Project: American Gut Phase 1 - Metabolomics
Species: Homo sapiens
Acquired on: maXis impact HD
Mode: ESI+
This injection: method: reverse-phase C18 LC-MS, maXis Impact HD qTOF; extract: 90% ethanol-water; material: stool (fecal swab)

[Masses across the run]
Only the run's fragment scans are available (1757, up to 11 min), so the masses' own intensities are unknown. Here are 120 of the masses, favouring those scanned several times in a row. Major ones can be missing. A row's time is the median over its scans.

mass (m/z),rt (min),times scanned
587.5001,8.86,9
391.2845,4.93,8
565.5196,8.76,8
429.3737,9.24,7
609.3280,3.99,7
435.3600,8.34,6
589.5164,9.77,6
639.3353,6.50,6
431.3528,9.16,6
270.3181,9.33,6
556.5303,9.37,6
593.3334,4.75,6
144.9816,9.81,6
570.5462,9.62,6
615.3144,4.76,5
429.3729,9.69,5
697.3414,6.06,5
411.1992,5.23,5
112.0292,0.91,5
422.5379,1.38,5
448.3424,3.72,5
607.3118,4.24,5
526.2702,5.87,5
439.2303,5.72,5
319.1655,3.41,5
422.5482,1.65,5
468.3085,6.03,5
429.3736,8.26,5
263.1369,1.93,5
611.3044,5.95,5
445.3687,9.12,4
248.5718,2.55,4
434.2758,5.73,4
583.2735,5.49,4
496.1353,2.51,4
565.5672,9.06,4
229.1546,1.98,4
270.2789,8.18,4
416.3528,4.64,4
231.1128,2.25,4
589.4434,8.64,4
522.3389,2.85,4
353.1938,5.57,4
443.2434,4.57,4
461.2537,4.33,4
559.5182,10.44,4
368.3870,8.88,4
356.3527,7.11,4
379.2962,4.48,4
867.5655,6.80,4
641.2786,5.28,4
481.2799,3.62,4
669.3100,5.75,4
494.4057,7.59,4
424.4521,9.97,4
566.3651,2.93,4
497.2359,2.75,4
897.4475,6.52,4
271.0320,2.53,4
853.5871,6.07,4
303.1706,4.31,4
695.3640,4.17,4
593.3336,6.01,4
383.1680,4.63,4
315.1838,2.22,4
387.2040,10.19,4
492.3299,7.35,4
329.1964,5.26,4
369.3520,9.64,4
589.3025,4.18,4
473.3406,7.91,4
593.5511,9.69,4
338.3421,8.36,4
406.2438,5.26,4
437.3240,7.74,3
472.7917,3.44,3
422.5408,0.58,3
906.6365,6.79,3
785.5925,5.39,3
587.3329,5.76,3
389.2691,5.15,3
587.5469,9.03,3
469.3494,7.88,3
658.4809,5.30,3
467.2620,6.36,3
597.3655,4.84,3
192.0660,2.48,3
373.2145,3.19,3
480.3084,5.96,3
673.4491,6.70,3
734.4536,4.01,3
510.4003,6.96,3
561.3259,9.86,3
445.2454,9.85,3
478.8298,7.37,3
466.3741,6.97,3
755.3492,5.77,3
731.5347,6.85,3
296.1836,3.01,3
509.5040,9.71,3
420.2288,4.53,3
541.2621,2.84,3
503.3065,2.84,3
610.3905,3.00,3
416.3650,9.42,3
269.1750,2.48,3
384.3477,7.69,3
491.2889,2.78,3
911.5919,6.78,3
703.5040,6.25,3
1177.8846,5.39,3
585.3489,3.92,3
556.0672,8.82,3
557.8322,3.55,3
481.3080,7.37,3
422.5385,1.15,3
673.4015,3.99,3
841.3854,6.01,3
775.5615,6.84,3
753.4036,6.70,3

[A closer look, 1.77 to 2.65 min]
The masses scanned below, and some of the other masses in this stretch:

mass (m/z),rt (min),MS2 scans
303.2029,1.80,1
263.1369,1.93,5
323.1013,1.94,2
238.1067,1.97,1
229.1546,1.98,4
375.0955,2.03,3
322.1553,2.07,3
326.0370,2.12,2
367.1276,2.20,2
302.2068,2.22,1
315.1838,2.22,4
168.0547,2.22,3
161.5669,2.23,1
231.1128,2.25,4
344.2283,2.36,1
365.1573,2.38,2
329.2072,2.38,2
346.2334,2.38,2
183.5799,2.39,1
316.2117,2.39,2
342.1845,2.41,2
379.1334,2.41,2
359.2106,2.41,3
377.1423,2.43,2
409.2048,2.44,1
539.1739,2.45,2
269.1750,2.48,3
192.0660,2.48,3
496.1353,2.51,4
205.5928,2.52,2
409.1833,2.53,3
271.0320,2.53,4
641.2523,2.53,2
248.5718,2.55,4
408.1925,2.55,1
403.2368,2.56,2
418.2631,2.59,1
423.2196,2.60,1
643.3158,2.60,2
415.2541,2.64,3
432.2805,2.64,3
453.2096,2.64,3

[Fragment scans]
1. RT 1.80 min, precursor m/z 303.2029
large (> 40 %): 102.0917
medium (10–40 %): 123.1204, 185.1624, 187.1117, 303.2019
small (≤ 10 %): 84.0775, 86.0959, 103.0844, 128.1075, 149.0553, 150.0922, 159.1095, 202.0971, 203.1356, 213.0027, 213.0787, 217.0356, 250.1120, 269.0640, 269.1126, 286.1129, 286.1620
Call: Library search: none. No confident formula. Low-mass fragments fit 128.1075 C7H14NO+, 102.0917 C5H12NO+.

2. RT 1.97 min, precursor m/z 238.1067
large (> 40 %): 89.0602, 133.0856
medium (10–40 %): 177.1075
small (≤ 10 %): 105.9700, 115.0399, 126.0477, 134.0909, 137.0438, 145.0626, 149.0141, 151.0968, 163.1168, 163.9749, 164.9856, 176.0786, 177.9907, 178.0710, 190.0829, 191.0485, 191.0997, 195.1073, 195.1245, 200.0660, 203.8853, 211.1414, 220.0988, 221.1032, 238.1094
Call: Ion formula probably C12H16NO4+. A better scan would help confirm this.
Fragment ions:
- 89.0602: C4H9O2+
- 133.0856: C6H13O3+
- 238.1094: precursor

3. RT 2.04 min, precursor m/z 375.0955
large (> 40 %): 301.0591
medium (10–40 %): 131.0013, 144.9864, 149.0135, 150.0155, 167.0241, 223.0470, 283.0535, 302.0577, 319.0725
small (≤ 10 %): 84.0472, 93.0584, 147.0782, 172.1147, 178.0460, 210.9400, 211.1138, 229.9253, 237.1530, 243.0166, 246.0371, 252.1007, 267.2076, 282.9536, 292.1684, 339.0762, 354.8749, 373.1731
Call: Ion formula probably C19H16N2NaO5+.
Fragment ions:
- 150.0155: C5H5NNaO3+
- 223.0470: C11H8N2NaO2+
- 246.0371: C10H9NNaO5+
- 301.0591: C16H10N2NaO3+
- 302.0577: C19H10O4+•
- 319.0725: C18H11N2O4+

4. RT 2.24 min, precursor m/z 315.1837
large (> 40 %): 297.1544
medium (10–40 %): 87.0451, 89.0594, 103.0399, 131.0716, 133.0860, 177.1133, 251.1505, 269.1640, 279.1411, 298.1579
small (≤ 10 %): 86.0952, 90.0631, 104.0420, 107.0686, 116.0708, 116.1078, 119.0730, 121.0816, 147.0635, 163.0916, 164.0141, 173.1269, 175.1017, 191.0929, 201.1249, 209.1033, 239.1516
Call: Probably not a sample metabolite as such: magnesium adduct ion, MgC15H31O3S+.

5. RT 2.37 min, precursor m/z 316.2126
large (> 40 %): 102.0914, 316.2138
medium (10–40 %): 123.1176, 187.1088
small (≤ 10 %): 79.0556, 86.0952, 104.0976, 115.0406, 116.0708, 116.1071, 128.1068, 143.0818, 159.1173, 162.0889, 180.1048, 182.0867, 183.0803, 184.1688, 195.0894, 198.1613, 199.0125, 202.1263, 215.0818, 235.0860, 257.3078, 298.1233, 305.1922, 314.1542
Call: C16H30NO5+; most likely C16H29NO5 as [M+H]+. No structure assigned. A better scan would help confirm this.
Fragment ions:
- 102.0914: C5H12NO+
- 116.0708: C5H10NO2+
- 116.1071: C6H14NO+
- 123.1176: C9H15+
- 128.1068: C7H14NO+
- 159.1173: C12H15+
- 184.1688: C11H22NO+
- 316.2138: precursor
Structure candidates for C16H29NO5 [M+H]+, most likely first:
- COC(=O)CCC(=O)OCCN1C(C)(C)CC(O)CC1(C)C (0.09)
- CC1(C)CC(OC(=O)CCCC(=O)O)CC(C)(C)N1CCO (in silico) (0.03)
- other (0.88)

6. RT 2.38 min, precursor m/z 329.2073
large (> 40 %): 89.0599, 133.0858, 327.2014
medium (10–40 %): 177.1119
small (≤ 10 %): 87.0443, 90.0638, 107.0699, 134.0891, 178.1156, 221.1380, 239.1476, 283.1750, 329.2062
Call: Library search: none. No confident formula. Low-mass fragments fit 133.0858 C6H13O3+, 89.0599 C4H9O2+.

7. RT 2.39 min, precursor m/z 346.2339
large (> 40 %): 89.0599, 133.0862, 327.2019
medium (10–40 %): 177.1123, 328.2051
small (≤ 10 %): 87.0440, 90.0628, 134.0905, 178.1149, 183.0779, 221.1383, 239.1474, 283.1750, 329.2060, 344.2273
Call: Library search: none. No confident formula. Low-mass fragments fit 133.0862 C6H13O3+, 89.0599 C4H9O2+.

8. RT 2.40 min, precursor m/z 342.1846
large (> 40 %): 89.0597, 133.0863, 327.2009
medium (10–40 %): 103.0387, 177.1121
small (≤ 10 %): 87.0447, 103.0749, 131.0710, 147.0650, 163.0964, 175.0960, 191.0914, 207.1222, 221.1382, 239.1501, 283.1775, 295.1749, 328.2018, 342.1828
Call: Probably not a sample metabolite as such: magnesium adduct ion, MgC18H28N3S+.

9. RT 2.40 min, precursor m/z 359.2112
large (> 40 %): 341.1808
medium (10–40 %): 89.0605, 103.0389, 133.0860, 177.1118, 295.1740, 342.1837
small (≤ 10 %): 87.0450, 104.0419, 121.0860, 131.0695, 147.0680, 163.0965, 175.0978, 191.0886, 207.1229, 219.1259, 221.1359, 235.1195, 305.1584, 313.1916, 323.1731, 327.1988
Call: Probably not a sample metabolite as such: magnesium adduct ion, MgC17H35O4S+.

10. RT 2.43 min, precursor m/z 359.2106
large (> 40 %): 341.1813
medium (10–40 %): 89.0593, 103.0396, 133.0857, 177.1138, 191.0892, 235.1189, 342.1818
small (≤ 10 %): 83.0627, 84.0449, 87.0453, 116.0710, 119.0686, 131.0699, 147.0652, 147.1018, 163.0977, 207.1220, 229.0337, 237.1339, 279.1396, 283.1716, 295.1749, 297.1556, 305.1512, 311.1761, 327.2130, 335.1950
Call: Probably not a sample metabolite as such: magnesium adduct ion, MgC17H35O4S+.

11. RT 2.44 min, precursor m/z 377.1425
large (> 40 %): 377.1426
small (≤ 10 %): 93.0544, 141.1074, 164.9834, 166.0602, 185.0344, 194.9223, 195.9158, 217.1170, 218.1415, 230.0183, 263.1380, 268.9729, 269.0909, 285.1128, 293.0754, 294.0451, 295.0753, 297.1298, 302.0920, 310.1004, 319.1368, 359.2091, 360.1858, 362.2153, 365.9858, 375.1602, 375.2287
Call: Ion formula probably C14H26NaO10+. A better scan would help confirm this.

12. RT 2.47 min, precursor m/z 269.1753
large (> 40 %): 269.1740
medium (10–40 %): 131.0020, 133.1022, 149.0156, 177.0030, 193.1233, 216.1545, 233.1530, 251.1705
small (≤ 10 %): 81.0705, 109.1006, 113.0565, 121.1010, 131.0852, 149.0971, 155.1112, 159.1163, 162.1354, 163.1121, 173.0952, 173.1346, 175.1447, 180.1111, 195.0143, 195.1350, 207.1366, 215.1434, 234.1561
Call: Ion formula probably C15H25O4+.

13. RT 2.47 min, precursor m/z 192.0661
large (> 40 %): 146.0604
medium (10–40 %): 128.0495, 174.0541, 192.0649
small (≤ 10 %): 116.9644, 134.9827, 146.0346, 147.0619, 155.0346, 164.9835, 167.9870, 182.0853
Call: Tentatively (2-oxo-2,3-dihydro-1H-indol-3-yl)acetic acid, O=C(O)CC1C(O)=Nc2ccccc21 (C10H9NO3, [M+H]+). A better scan would help confirm this.
Fragment ions:
- 128.0495: C9H6N+
- 146.0604: C9H8NO+
- 174.0541: C10H8NO2+
- 192.0649: precursor
Structure candidates for C10H9NO3 [M+H]+, most likely first:
- (2-oxo-2,3-dihydro-1H-indol-3-yl)acetic acid, O=C(O)CC1C(O)=Nc2ccccc21 (0.57)
- 5-hydroxyindole-3-acetic acid, O=C(O)Cc1c[nH]c2ccc(O)cc12 (0.04)
- other (0.39)

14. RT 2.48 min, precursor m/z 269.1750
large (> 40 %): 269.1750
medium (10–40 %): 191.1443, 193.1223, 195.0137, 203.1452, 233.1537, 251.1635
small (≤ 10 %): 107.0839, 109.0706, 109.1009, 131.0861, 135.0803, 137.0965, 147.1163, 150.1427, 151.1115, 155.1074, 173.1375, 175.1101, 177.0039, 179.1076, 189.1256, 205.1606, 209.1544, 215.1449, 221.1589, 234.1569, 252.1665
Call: Composition C15H25O4+; not identified further.

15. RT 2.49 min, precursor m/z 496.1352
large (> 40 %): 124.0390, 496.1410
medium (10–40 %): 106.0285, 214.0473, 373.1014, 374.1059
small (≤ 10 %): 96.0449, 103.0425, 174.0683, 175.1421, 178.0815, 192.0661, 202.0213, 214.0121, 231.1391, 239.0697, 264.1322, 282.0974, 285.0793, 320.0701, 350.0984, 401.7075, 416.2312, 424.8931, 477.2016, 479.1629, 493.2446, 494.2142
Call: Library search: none. No confident formula. Low-mass fragments fit 124.0390 C6H6NO2+, 96.0449 C5H6NO+.

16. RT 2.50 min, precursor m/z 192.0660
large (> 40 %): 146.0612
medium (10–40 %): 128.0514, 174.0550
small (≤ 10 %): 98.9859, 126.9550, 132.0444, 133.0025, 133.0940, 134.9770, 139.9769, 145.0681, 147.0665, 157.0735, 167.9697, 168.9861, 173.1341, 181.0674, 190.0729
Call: Composition C10H10NO3+; not identified further. A better scan would help confirm this.

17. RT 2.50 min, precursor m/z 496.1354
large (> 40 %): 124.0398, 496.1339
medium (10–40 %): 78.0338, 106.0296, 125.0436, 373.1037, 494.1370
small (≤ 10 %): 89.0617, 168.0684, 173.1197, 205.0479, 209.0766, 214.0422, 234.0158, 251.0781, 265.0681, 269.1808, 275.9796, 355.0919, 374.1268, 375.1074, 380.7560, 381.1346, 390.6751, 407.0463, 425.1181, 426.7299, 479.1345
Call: Ion formula probably C24H22N3O9+.
Fragment ions:
- 78.0338: C5H4N+
- 106.0296: C6H4NO+
- 124.0398: C6H6NO2+
- 168.0684: C11H8N2+•
- 173.1197: C12H15N+•
- 205.0479: C9H7N3O3+•
- 209.0766: C6H13N2O6+
- 234.0158: C11H6O6+•
- 251.0781: C12H13NO5+•
- 355.0919: C18H15N2O6+
- 373.1037: C18H17N2O7+
- 374.1268: C22H18N2O4+•
- 381.1346: C22H21O6+
- 496.1339: precursor
Structure candidates for C24H21N3O9 [M+H]+, most likely first:
- O=C(OC1C(O)C(O)C(O)C(OC(=O)c2cccnc2)C1OC(=O)c1cccnc1)c1cccnc1 (0.16)
- O=C(OC1C(O)C(O)C(OC(=O)c2cccnc2)C(OC(=O)c2cccnc2)C1O)c1cccnc1 (0.13)
- O=C(OCC1OC(OC(=O)c2cccnc2)C(O)C(OC(=O)c2cccnc2)C1O)c1cccnc1 (0.08)
- O=C(OCC1OC(O)(C(=O)c2cccnc2)C(O)C(OC(=O)c2cccnc2)C1O)c1cccnc1 (0.04)
- other (0.59)

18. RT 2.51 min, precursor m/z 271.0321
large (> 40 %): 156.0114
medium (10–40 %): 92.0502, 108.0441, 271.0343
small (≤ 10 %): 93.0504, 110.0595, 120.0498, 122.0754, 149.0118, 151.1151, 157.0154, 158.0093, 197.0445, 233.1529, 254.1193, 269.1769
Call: sulfamethizole, Cc1nnc(NS(=O)(=O)c2ccc(N)cc2)s1; C9H10N4O2S2, [M+H]+. No standard was run. Likely class: Benzene and substituted derivatives. A better scan would help confirm this.
Fragment ions:
- 92.0502: C6H6N+ from *c1ccc(N)cc1
- 108.0441: C6H6NO+
- 156.0114: C6H6NO2S+ from *S(=O)(=O)c1ccc(N)cc1
- 158.0093: C6H8NS2+
- 271.0343: precursor
Structure candidates for C9H10N4O2S2 [M+H]+, most likely first:
- sulfamethizole, Cc1nnc(NS(=O)(=O)c2ccc(N)cc2)s1 (0.93)
- other (0.07)

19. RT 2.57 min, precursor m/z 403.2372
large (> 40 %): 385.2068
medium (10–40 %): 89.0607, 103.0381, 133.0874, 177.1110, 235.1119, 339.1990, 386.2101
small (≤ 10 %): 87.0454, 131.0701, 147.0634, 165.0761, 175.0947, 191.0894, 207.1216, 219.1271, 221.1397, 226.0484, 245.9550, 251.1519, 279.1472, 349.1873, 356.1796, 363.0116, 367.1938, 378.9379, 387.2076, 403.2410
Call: Probably not a sample metabolite as such: magnesium adduct ion, MgC14H36N4O6Na+.

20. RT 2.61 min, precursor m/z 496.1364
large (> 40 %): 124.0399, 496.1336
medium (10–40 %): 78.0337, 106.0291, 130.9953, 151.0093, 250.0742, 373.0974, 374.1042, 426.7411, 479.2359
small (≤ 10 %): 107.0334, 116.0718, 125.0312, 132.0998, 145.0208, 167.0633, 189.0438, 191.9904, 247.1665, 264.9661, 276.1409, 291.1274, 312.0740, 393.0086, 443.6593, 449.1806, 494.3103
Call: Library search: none. No confident formula. Low-mass fragments fit 124.0399 C6H6NO2+, 78.0337 C5H4N+.

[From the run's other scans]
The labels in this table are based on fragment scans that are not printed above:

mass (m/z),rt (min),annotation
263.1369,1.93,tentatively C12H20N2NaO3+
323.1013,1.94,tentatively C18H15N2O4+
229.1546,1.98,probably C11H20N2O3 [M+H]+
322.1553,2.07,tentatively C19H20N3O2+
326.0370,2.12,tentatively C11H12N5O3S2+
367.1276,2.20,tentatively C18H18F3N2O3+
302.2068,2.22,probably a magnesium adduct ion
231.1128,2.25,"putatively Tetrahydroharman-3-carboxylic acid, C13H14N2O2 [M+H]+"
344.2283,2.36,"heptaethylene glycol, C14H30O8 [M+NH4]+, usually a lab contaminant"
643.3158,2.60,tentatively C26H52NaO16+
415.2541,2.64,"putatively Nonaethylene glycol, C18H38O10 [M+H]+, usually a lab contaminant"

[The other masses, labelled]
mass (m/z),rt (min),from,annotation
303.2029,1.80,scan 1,unknown
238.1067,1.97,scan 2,tentatively C12H16NO4+
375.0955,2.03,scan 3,tentatively C19H16N2NaO5+
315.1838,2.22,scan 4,"probably a magnesium adduct ion, in a PEG-type series, so probably a contaminant"
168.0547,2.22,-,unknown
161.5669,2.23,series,"likely a PEG-type polymer or detergent, one of a series with steps of C2H4O"
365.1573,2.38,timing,"probably [M+K]+ of the molecule that gives 344.2283 (heptaethylene glycol), usually a lab contaminant"
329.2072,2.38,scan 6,unknown
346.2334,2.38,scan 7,unknown
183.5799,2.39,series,"likely a PEG-type polymer or detergent, one of a series with steps of C2H4O"
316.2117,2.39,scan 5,probably C16H29NO5 [M+H]+
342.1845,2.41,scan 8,probably a magnesium adduct ion
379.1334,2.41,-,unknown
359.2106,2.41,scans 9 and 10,"probably a magnesium adduct ion, in a PEG-type series, so probably a contaminant"
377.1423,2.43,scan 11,tentatively C14H26NaO10+
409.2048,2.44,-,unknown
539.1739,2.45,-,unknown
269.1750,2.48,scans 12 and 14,tentatively C15H25O4+
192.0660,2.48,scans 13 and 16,"tentatively (2-oxo-2,3-dihydro-1H-indol-3-yl)acetic acid, C10H9NO3 [M+H]+"
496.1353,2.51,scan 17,tentatively C24H22N3O9+
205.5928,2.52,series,"likely a PEG-type polymer or detergent, one of a series with steps of C2H4O"
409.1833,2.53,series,"likely a PEG-type polymer or detergent, one of a series with steps of C2H4O"
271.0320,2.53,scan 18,"likely sulfamethizole, C9H10N4O2S2 [M+H]+, often an added standard"
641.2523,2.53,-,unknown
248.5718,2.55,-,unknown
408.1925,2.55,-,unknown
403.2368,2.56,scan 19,"probably a magnesium adduct ion, in a PEG-type series, so probably a contaminant"
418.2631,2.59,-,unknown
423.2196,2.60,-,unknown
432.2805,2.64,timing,"probably [M+NH4]+ of the molecule that gives 415.2541 (putatively Nonaethylene glycol), usually a lab contaminant"
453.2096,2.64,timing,"probably [M+K]+ of the molecule that gives 415.2541 (putatively Nonaethylene glycol), usually a lab contaminant"

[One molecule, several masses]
- At 2.36 min, 2 masses probably come from one molecule, heptaethylene glycol (C14H30O8), usually a lab contaminant: 344.2283 [M+NH4]+ and 365.1573 [M+K]+.
- At 2.64 min, 3 masses probably come from one molecule, putatively Nonaethylene glycol (C18H38O10), usually a lab contaminant: 415.2541 [M+H]+, 432.2805 [M+NH4]+ and 453.2096 [M+K]+.